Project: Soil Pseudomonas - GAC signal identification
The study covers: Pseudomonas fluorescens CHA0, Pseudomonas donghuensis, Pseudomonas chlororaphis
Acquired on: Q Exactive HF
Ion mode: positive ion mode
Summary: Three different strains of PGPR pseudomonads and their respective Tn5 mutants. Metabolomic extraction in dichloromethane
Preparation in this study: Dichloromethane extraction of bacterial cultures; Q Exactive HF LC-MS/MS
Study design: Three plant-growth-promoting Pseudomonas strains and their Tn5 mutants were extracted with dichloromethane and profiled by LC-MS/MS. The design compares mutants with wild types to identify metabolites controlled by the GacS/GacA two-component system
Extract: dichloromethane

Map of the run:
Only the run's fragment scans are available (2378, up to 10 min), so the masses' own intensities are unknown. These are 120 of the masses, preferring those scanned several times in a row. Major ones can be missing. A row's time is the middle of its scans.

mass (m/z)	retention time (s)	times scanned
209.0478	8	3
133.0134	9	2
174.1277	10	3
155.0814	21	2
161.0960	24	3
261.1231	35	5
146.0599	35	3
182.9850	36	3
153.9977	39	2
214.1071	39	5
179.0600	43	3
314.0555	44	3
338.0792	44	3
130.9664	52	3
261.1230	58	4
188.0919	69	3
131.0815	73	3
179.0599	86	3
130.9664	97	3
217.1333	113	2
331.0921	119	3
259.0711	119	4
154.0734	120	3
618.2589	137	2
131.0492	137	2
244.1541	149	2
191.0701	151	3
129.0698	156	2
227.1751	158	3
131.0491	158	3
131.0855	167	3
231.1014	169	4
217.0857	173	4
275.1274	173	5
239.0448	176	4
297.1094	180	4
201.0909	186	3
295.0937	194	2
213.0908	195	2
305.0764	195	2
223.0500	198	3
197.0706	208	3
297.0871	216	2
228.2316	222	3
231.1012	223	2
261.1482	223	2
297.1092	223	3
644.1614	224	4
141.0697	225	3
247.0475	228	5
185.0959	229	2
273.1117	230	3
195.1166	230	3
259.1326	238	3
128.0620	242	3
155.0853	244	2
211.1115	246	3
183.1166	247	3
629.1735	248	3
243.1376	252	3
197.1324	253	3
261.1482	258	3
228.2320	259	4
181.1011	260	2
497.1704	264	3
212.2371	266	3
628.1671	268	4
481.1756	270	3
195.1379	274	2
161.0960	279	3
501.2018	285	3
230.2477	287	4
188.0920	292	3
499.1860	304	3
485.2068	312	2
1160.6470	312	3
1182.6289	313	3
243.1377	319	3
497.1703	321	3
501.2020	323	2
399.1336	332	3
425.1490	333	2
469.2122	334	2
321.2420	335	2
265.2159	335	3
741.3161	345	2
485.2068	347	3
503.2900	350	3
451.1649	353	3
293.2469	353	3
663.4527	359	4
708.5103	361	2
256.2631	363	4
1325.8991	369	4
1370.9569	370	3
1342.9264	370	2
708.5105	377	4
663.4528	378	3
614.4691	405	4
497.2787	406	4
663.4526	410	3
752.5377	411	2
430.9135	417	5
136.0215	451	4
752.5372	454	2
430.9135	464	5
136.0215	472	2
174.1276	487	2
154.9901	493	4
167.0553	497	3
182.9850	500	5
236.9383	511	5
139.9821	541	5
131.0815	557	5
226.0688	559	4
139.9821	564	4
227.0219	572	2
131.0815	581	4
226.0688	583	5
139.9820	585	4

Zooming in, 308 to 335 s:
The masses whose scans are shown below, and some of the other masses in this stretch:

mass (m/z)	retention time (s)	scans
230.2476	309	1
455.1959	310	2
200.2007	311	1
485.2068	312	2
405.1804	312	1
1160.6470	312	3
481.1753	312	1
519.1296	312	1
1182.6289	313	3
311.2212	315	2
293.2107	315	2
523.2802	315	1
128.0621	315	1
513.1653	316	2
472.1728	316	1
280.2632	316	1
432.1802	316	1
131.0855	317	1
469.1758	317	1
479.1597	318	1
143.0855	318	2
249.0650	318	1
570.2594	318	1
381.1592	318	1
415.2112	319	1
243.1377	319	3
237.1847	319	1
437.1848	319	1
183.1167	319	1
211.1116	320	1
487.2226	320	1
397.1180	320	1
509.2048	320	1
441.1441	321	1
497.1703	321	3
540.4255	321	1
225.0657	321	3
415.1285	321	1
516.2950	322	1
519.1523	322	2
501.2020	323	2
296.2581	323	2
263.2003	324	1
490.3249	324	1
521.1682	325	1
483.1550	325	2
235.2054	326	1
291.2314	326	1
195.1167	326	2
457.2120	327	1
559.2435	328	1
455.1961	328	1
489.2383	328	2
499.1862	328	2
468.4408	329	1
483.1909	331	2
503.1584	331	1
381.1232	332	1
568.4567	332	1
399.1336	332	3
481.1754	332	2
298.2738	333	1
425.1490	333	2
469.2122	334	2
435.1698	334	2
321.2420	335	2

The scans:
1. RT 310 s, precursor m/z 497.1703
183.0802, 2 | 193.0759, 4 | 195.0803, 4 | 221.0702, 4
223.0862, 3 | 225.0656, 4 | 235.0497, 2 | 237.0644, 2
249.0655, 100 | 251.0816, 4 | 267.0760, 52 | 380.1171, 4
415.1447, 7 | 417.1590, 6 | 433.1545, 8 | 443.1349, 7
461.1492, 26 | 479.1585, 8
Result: Best ion formula, uncertain: C29H25N2O6+. Confidence 0.75.
Fragment ions: 193.0759 C13H9N2+ | 221.0702 C14H9N2O+ | 225.0656 C13H9N2O2+ | 249.0655 C15H9N2O2+ | 267.0760 C15H11N2O3+ | 415.1447 C28H19N2O2+ | 417.1590 C28H21N2O2+ (loss of CH4O4) | 433.1545 C28H21N2O3+ (loss of CH2O2 + H2O) | 461.1492 C29H21N2O4+ (loss of 2 H2O)

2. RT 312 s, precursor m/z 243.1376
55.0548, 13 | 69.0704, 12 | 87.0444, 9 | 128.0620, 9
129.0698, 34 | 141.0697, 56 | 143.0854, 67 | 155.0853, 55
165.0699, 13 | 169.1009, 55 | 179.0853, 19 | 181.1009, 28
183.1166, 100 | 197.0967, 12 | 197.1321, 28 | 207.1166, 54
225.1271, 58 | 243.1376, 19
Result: The ion is C16H19O2+. Confidence 1.00.
Fragment ions: 55.0548 C4H7+ | 69.0704 C5H9+ | 87.0444 C4H7O2+ | 129.0698 C10H9+ | 141.0697 C11H9+ | 143.0854 C11H11+ | 155.0853 C12H11+ (loss of C4H8O2) | 165.0699 C13H9+ | 169.1009 C13H13+ (loss of C3H6O2) | 179.0853 C14H11+ | 181.1009 C14H13+ (loss of C2H6O2) | 183.1166 C14H15+ (loss of C2H4O2) | 197.0967 C14H13O+ (loss of C2H6O) | 197.1321 C15H17+ (loss of CH2O2) | 207.1166 C16H15+ (loss of 2 H2O) | 225.1271 C16H17O+ (loss of H2O) | 243.1376 C16H19O2+ (precursor)
Possible structures (probability): 6-[2-[(E)-3-hydroxybut-1-enyl]phenyl]hex-5-enoic acid, CC(O)C=Cc1ccccc1C=CCCCC(=O)O as [M+H-H2O]+ (0.21) | O=C1CCC2(O1)C1CCC2Cc2ccccc2C1 as [M+H]+ (0.04) | O=C(O)CCC1(O)C2CCC1Cc1ccccc1C2 as [M+H-H2O]+ (0.03) | not listed (0.72)

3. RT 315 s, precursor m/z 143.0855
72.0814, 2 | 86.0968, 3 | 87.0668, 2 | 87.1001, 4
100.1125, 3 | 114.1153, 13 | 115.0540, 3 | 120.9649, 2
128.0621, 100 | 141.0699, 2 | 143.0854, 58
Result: The ion is C11H11+. Confidence 0.97.
Fragment ions: 128.0621 C10H8+• | 143.0854 C11H11+ (precursor)

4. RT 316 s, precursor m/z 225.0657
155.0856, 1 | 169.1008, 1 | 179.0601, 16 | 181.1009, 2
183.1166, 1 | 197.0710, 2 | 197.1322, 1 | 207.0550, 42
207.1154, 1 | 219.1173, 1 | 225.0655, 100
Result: Likely phenazine-1-carboxylic acid, O=C(O)c1cccc2nc3ccccc3nc12 (C13H8N2O2, [M+H]+). Confidence 0.90.
Fragment ions: 179.0601 C12H7N2+ (loss of CH2O2) | 197.0710 C12H9N2O+ (loss of CO) | 207.0550 C13H7N2O+ (loss of H2O) | 225.0655 C13H9N2O2+ (precursor)
Possible structures for C13H8N2O2 [M+H]+ (probability): phenazine-1-carboxylic acid, O=C(O)c1cccc2nc3ccccc3nc12 (0.90) | not listed (0.10)

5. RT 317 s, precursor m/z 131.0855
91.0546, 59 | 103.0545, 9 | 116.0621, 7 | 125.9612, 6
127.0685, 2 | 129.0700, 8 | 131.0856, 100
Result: The ion is C10H11+. Confidence 1.00. Class: Benzene and substituted derivatives.
Fragment ions: 91.0546 C7H7+ (loss of C3H4) | 103.0545 C8H7+ (loss of C2H4) | 116.0621 C9H8+• | 131.0856 C10H11+ (precursor)

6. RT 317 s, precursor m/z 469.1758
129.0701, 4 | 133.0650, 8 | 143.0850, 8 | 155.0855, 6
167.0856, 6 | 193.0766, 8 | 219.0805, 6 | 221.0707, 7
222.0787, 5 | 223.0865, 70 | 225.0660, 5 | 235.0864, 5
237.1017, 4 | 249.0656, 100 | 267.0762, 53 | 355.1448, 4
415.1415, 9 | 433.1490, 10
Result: Best ion formula, uncertain: C28H25N2O5+. This ion alone may not settle the call. Confidence 0.61.
Fragment ions: 129.0701 C10H9+ | 133.0650 C9H9O+ | 143.0850 C11H11+ | 155.0855 C12H11+ | 167.0856 C13H11+ | 193.0766 C13H9N2+ | 219.0805 C16H11O+ | 221.0707 C14H9N2O+ | 223.0865 C14H11N2O+ | 225.0660 C13H9N2O2+ | 235.0864 C15H11N2O+ | 237.1017 C15H13N2O+ | 249.0656 C15H9N2O2+ | 267.0762 C15H11N2O3+

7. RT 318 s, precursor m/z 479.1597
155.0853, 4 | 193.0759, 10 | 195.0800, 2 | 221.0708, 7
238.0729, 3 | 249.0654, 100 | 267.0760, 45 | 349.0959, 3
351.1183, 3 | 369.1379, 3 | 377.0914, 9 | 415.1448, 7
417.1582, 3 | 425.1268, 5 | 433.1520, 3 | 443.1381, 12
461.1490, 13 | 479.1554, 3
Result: Best ion formula, uncertain: C29H23N2O5+. This ion alone may not settle the call. Confidence 0.72.
Fragment ions: 193.0759 C13H9N2+ | 221.0708 C14H9N2O+ | 249.0654 C15H9N2O2+ | 267.0760 C15H11N2O3+ | 377.0914 C24H13N2O3+ | 415.1448 C28H19N2O2+ (loss of CH2O2 + H2O) | 461.1490 C29H21N2O4+ (loss of H2O) | 479.1554 C29H23N2O5+ (precursor)

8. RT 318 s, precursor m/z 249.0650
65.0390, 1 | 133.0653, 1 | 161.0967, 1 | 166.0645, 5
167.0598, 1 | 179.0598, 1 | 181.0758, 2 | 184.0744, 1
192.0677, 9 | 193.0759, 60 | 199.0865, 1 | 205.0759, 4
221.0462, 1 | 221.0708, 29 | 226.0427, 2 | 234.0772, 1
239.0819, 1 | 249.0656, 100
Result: Best ion formula, uncertain: C15H9N2O2+. Possibly formed in the source. Confidence 0.72.
Fragment ions: 166.0645 C12H8N+ (loss of C3HNO2) | 192.0677 C13H8N2+• | 193.0759 C13H9N2+ (loss of C2O2) | 205.0759 C14H9N2+ (loss of CO2) | 221.0708 C14H9N2O+ (loss of CO) | 249.0656 C15H9N2O2+ (precursor)

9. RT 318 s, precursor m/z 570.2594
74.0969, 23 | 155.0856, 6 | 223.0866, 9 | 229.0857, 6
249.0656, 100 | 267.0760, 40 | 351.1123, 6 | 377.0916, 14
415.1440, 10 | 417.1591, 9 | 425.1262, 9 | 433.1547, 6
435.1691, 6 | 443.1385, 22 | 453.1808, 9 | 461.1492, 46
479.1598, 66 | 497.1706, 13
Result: Small ions: 155.0856 C12H11+, 74.0969 C4H12N+.

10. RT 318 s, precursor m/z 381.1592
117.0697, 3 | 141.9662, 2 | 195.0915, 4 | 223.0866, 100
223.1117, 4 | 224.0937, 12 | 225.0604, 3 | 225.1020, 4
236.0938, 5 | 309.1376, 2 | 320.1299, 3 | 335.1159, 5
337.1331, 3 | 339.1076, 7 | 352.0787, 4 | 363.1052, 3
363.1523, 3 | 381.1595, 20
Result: Likely formula C25H20N2O2 ([M+H]+, ion C25H21N2O2+). Confidence 0.72.
Fragment ions: 195.0915 C13H11N2+ | 223.0866 C14H11N2O+ | 223.1117 C16H15O+ | 225.1020 C14H13N2O+ | 381.1595 C25H21N2O2+ (precursor)

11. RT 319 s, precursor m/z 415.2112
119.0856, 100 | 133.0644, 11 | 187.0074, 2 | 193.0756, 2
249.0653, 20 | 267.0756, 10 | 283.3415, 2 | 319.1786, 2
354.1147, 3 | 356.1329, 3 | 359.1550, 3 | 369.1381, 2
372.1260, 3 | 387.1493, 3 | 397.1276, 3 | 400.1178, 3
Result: The ion is C24H31O6+. Confidence 0.95.
Fragment ions: 119.0856 C9H11+ | 133.0644 C9H9O+
Possible structures (probability): Schizandrin, COc1cc2c(c(OC)c1OC)-c1c(cc(OC)c(OC)c1OC)CC(C)(O)C(C)C2 as [M+H-H2O]+ (0.21) | CCc1ccc(C2OC3COC(c4ccc(CC)cc4)OC3C(C(O)CO)O2)cc1 as [M+H]+ (0.05) | Dimethyldibenzylidene sorbitol, Cc1ccc(C2OC3COC(c4ccc(C)c(C)c4)OC3C(C(O)CO)O2)cc1C as [M+H]+ (0.05) | not listed (0.69)

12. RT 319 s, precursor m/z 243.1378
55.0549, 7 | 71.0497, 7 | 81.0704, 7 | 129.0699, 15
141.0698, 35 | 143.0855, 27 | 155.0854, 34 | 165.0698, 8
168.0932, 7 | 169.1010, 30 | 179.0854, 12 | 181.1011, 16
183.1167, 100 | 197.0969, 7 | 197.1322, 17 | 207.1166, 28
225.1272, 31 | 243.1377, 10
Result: The ion is C16H19O2+. Confidence 1.00.
Fragment ions: 55.0549 C4H7+ | 71.0497 C4H7O+ | 81.0704 C6H9+ | 129.0699 C10H9+ | 141.0698 C11H9+ | 143.0855 C11H11+ | 155.0854 C12H11+ (loss of C4H8O2) | 165.0698 C13H9+ | 169.1010 C13H13+ (loss of C3H6O2) | 179.0854 C14H11+ | 181.1011 C14H13+ (loss of C2H6O2) | 183.1167 C14H15+ (loss of C2H4O2) | 197.0969 C14H13O+ (loss of C2H6O) | 197.1322 C15H17+ (loss of CH2O2) | 207.1166 C16H15+ (loss of 2 H2O) | 225.1272 C16H17O+ (loss of H2O) | 243.1377 C16H19O2+ (precursor)

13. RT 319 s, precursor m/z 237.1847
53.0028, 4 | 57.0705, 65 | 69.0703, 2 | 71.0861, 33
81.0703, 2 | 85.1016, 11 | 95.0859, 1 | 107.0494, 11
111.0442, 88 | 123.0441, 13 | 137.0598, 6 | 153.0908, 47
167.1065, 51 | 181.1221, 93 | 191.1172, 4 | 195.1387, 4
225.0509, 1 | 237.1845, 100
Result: Likely formula C15H24O2 ([M+H]+, ion C15H25O2+). Confidence 0.98.
Fragment ions: 53.0028 C3HO+ | 57.0705 C4H9+ | 71.0861 C5H11+ | 85.1016 C6H13+ | 107.0494 C7H7O+ | 111.0442 C6H7O2+ | 123.0441 C7H7O2+ | 137.0598 C8H9O2+ | 153.0908 C9H13O2+ (loss of C6H12) | 167.1065 C10H15O2+ (loss of C5H10) | 181.1221 C11H17O2+ (loss of C4H8) | 195.1387 C12H19O2+ (loss of C3H6) | 237.1845 C15H25O2+ (precursor)

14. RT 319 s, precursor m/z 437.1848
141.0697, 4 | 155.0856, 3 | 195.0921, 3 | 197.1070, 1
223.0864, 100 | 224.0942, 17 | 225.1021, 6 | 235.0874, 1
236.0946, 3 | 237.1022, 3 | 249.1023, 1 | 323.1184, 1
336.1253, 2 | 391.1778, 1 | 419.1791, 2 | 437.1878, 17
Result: Ranked ion formulas (unconfirmed): C28H25N2O3+ 0.45; C20H29N4O5S+ 0.32.

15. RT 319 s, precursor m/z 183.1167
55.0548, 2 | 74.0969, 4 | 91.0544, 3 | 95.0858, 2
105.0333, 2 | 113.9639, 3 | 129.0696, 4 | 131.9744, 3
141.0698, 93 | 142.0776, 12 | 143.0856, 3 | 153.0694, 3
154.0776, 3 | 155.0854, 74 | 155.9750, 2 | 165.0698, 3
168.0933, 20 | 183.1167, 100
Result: The ion is C14H15+. Confidence 1.00.
Fragment ions: 129.0696 C10H9+ (loss of C4H6) | 141.0698 C11H9+ (loss of C3H6) | 142.0776 C11H10+• | 155.0854 C12H11+ (loss of C2H4) | 168.0933 C13H12+• | 183.1167 C14H15+ (precursor)

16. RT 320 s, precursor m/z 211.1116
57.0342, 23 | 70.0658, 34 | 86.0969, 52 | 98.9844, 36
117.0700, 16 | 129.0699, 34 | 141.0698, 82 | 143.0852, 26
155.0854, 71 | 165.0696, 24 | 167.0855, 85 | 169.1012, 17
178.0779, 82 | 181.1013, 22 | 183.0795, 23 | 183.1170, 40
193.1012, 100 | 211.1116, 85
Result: Neutral losses: H2O to 193.1012, CO to 183.1170, CH2O to 181.1013, C2H6O to 165.0696. Small ions: 169.1012 C13H13+, 155.0854 C12H11+, 143.0852 C11H11+, 141.0698 C11H9+, 129.0699 C10H9+, 117.0700 C9H9+, 86.0969 C5H12N+. Often a marker: 86.0969 (leucine or isoleucine immonium); isomers are possible.

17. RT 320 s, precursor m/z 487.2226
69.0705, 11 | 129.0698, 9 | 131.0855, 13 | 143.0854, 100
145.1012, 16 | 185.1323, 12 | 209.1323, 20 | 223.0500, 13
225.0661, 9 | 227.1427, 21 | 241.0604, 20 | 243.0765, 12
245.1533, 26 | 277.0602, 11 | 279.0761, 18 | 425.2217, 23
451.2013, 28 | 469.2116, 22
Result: Best ion formula, uncertain: C29H31N2O5+. Confidence 0.78.
Fragment ions: 69.0705 C5H9+ | 129.0698 C10H9+ | 131.0855 C10H11+ | 143.0854 C11H11+ | 145.1012 C11H13+ | 185.1323 C14H17+ | 209.1323 C16H17+ | 223.0500 C13H7N2O2+ | 225.0661 C13H9N2O2+ | 227.1427 C16H19O+ | 241.0604 C13H9N2O3+ | 243.0765 C13H11N2O3+ | 245.1533 C16H21O2+ | 277.0602 C16H9N2O3+ | 279.0761 C16H11N2O3+ | 425.2217 C28H29N2O2+ (loss of CH2O3) | 451.2013 C29H27N2O3+ (loss of 2 H2O) | 469.2116 C29H29N2O4+ (loss of H2O)

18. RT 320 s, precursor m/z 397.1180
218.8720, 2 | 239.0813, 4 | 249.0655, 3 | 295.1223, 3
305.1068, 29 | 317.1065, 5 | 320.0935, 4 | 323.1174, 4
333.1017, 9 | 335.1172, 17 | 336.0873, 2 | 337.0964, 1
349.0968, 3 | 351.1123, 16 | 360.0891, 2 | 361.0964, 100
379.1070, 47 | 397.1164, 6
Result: Likely formula C24H16N2O4 ([M+H]+, ion C24H17N2O4+).

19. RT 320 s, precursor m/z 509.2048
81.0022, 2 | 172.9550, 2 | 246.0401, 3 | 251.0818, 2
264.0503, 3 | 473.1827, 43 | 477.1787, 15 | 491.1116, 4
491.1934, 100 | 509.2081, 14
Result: Best ion formula, uncertain: C29H30N2NaO5+. This ion alone may not settle the call. Confidence 0.66.
Fragment ions: 477.1787 C28H26N2NaO4+ (loss of CH4O) | 491.1934 C29H28N2NaO4+ (loss of H2O) | 509.2081 C29H30N2NaO5+ (precursor)

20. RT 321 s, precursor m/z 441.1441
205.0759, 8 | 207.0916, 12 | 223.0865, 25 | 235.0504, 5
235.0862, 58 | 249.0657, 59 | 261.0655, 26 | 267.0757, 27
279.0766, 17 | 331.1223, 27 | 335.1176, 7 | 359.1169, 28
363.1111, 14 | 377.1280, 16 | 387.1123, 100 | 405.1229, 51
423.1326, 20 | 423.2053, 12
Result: Likely formula C26H20N2O5 ([M+H]+, ion C26H21N2O5+). Confidence 0.73.
Fragment ions: 205.0759 C14H9N2+ | 207.0916 C14H11N2+ | 223.0865 C14H11N2O+ | 235.0862 C15H11N2O+ | 249.0657 C15H9N2O2+ | 261.0655 C16H9N2O2+ | 279.0766 C16H11N2O3+ | 331.1223 C24H15N2+ | 335.1176 C23H15N2O+ | 363.1111 C21H17NO5+• | 377.1280 C25H17N2O2+ (loss of CH2O2 + H2O) | 387.1123 C26H15N2O2+ (loss of 3 H2O) | 405.1229 C26H17N2O3+ (loss of 2 H2O)

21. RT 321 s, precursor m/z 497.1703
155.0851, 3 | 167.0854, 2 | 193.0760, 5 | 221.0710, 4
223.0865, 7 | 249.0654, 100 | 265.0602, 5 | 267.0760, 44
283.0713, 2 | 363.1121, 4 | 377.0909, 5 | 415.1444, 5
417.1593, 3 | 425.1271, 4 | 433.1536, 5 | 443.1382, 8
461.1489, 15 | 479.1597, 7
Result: Best ion formula, uncertain: C29H25N2O6+. Confidence 0.75.
Fragment ions: 193.0760 C13H9N2+ | 223.0865 C14H11N2O+ | 249.0654 C15H9N2O2+ | 265.0602 C15H9N2O3+ | 267.0760 C15H11N2O3+ | 415.1444 C28H19N2O2+ | 443.1382 C29H19N2O3+ (loss of 3 H2O) | 461.1489 C29H21N2O4+ (loss of 2 H2O) | 479.1597 C29H23N2O5+ (loss of H2O)

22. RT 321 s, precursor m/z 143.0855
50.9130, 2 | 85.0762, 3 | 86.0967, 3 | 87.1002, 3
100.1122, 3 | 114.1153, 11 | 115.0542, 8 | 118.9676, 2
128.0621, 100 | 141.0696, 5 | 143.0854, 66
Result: The ion is C11H11+. Confidence 0.97.
Fragment ions: 115.0542 C9H7+ (loss of C2H4) | 128.0621 C10H8+• | 143.0854 C11H11+ (precursor)

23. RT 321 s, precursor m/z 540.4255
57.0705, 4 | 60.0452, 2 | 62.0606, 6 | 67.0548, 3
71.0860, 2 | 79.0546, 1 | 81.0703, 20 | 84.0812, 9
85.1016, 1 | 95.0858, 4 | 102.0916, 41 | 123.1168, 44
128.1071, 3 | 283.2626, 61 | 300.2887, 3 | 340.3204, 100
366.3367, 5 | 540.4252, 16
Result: Likely formula C31H57NO6 ([M+H]+, ion C31H58NO6+). Confidence 0.96. Class: Fatty Acyls.
Fragment ions: 57.0705 C4H9+ | 62.0606 C2H8NO+ | 81.0703 C6H9+ | 84.0812 C5H10N+ | 95.0858 C7H11+ | 102.0916 C5H12NO+ | 123.1168 C9H15+ | 283.2626 C18H35O2+ | 340.3204 C21H42NO2+ | 366.3367 C23H44NO2+ | 540.4252 C31H58NO6+ (precursor)
Possible structures for C31H57NO6 [M+H]+ (probability): CCCCCCCCCCCCCCCC(=O)OCCN1C(C)(C)CC(OC(=O)CCC(=O)O)CC1(C)C (in silico) (0.23) | not listed (0.77)

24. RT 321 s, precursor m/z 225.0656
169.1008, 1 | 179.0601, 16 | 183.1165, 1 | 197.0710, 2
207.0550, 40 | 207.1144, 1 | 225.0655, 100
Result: Likely phenazine-1-carboxylic acid, O=C(O)c1cccc2nc3ccccc3nc12 (C13H8N2O2, [M+H]+). Confidence 0.90.
Fragment ions: 179.0601 C12H7N2+ (loss of CH2O2) | 197.0710 C12H9N2O+ (loss of CO) | 207.0550 C13H7N2O+ (loss of H2O) | 225.0655 C13H9N2O2+ (precursor)
Possible structures for C13H8N2O2 [M+H]+ (probability): phenazine-1-carboxylic acid, O=C(O)c1cccc2nc3ccccc3nc12 (0.90) | not listed (0.10)

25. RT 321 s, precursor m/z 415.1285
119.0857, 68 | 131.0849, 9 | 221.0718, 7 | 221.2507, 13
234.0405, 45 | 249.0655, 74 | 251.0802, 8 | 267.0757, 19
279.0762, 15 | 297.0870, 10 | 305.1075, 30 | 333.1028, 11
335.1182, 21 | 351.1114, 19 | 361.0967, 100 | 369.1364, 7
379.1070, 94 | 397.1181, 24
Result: The ion is C24H19N2O5+. This ion alone may not settle the call. Confidence 0.92.
Fragment ions: 119.0857 C9H11+ | 131.0849 C10H11+ | 221.0718 C14H9N2O+ | 234.0405 C11H8NO5+ | 249.0655 C15H9N2O2+ | 279.0762 C16H11N2O3+ | 297.0870 C16H13N2O4+ | 305.1075 C22H13N2+ | 333.1028 C23H13N2O+ | 335.1182 C23H15N2O+ (loss of CH4O4) | 351.1114 C20H17NO5+• | 361.0967 C24H13N2O2+ (loss of 3 H2O) | 397.1181 C24H17N2O4+ (loss of H2O)

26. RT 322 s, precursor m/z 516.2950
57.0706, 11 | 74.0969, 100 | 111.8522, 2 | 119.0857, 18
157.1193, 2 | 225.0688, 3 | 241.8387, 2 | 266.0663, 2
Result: Ranked ion formulas (unconfirmed): C29H42NO7+ 0.67. Under C29H42NO7+: assigned ions: 119.0857 C9H11+, 74.0969 C4H12N+, 57.0706 C4H9+.

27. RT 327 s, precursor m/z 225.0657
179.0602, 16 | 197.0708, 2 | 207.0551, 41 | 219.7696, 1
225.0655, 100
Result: Likely phenazine-1-carboxylic acid, O=C(O)c1cccc2nc3ccccc3nc12 (C13H8N2O2, [M+H]+). Confidence 0.90. Class: Diazanaphthalenes.
Fragment ions: 179.0602 C12H7N2+ (loss of CH2O2) | 197.0708 C12H9N2O+ (loss of CO) | 207.0551 C13H7N2O+ (loss of H2O) | 225.0655 C13H9N2O2+ (precursor)
Possible structures for C13H8N2O2 [M+H]+ (probability): phenazine-1-carboxylic acid, O=C(O)c1cccc2nc3ccccc3nc12 (0.90) | not listed (0.10)

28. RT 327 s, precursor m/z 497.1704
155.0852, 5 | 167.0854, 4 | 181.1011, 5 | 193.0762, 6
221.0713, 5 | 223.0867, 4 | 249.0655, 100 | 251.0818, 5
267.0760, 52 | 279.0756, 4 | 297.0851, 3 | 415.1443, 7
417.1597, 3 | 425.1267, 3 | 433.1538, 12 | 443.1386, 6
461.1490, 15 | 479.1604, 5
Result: Best ion formula, uncertain: C29H25N2O6+. Confidence 0.75.
Fragment ions: 155.0852 C12H11+ | 167.0854 C13H11+ | 181.1011 C14H13+ | 193.0762 C13H9N2+ | 221.0713 C14H9N2O+ | 223.0867 C14H11N2O+ | 249.0655 C15H9N2O2+ | 251.0818 C15H11N2O2+ | 267.0760 C15H11N2O3+ | 415.1443 C28H19N2O2+ | 443.1386 C29H19N2O3+ (loss of 3 H2O) | 461.1490 C29H21N2O4+ (loss of 2 H2O) | 479.1604 C29H23N2O5+ (loss of H2O)

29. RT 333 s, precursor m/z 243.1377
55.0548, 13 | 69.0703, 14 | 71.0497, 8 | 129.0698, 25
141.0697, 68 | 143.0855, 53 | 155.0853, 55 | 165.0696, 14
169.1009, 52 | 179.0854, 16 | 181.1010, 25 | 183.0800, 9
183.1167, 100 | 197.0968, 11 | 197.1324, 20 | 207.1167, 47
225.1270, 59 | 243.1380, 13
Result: The ion is C16H19O2+. Confidence 1.00.
Fragment ions: 55.0548 C4H7+ | 69.0703 C5H9+ | 71.0497 C4H7O+ | 129.0698 C10H9+ | 141.0697 C11H9+ | 143.0855 C11H11+ | 155.0853 C12H11+ (loss of C4H8O2) | 165.0696 C13H9+ | 169.1009 C13H13+ (loss of C3H6O2) | 179.0854 C14H11+ | 181.1010 C14H13+ (loss of C2H6O2) | 183.0800 C13H11O+ (loss of C3H8O) | 183.1167 C14H15+ (loss of C2H4O2) | 197.0968 C14H13O+ (loss of C2H6O) | 197.1324 C15H17+ (loss of CH2O2) | 207.1167 C16H15+ (loss of 2 H2O) | 225.1270 C16H17O+ (loss of H2O) | 243.1380 C16H19O2+ (precursor)
Possible structures (probability): 6-[2-[(E)-3-hydroxybut-1-enyl]phenyl]hex-5-enoic acid, CC(O)C=Cc1ccccc1C=CCCCC(=O)O as [M+H-H2O]+ (0.21) | O=C1CCC2(O1)C1CCC2Cc2ccccc2C1 as [M+H]+ (0.04) | O=C(O)CCC1(O)C2CCC1Cc1ccccc1C2 as [M+H-H2O]+ (0.03) | not listed (0.72)

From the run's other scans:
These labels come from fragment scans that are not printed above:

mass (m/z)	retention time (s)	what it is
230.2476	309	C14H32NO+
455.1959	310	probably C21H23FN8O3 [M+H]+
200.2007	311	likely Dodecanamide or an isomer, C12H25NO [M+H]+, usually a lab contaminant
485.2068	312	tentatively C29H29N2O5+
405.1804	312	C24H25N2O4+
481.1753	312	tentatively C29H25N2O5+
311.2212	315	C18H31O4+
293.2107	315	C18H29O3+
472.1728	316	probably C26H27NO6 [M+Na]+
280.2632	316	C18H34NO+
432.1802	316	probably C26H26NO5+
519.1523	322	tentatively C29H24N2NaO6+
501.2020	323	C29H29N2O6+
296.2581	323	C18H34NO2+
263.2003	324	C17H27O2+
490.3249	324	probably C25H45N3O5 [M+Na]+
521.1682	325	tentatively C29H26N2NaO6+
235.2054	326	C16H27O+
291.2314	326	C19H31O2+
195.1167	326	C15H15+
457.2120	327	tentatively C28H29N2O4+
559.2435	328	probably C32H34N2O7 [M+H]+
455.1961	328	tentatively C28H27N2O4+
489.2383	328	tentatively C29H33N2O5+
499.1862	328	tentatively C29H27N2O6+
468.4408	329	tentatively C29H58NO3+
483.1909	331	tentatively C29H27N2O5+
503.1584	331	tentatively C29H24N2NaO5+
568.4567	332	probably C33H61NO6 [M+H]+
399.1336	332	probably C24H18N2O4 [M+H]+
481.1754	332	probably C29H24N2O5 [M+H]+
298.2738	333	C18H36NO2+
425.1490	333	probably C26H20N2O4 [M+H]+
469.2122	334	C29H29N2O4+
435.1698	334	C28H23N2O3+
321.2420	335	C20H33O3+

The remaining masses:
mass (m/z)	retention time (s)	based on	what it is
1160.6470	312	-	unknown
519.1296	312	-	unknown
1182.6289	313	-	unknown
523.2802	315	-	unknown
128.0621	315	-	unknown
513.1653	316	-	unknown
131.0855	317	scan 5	C10H11+
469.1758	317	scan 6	tentatively C28H25N2O5+
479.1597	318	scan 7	tentatively C29H23N2O5+
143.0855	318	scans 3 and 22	C11H11+
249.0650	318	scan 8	tentatively C15H9N2O2+
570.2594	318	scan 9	unknown
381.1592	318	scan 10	probably C25H20N2O2 [M+H]+
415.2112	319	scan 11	C24H31O6+
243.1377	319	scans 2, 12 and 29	C16H19O2+
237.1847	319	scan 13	probably C15H24O2 [M+H]+
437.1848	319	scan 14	unknown
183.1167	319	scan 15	C14H15+
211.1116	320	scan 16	unknown
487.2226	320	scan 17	tentatively C29H31N2O5+
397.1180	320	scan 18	probably C24H16N2O4 [M+H]+
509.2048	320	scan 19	tentatively C29H30N2NaO5+
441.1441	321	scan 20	probably C26H20N2O5 [M+H]+
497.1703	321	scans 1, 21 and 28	tentatively C29H25N2O6+
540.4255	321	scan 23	probably C31H57NO6 [M+H]+
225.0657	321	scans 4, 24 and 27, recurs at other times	likely phenazine-1-carboxylic acid, C13H8N2O2 [M+H]+ (perhaps background, or a peak's tail)
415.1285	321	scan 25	probably C24H19N2O5+
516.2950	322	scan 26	unknown
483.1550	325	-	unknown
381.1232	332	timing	probably [M+H-H2O]+ of the molecule that gives 399.1336 (C24H18N2O4)

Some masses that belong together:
- At 332 s, 2 masses probably come from one molecule, C24H18N2O4: 399.1336 [M+H]+ and 381.1232 [M+H-H2O]+.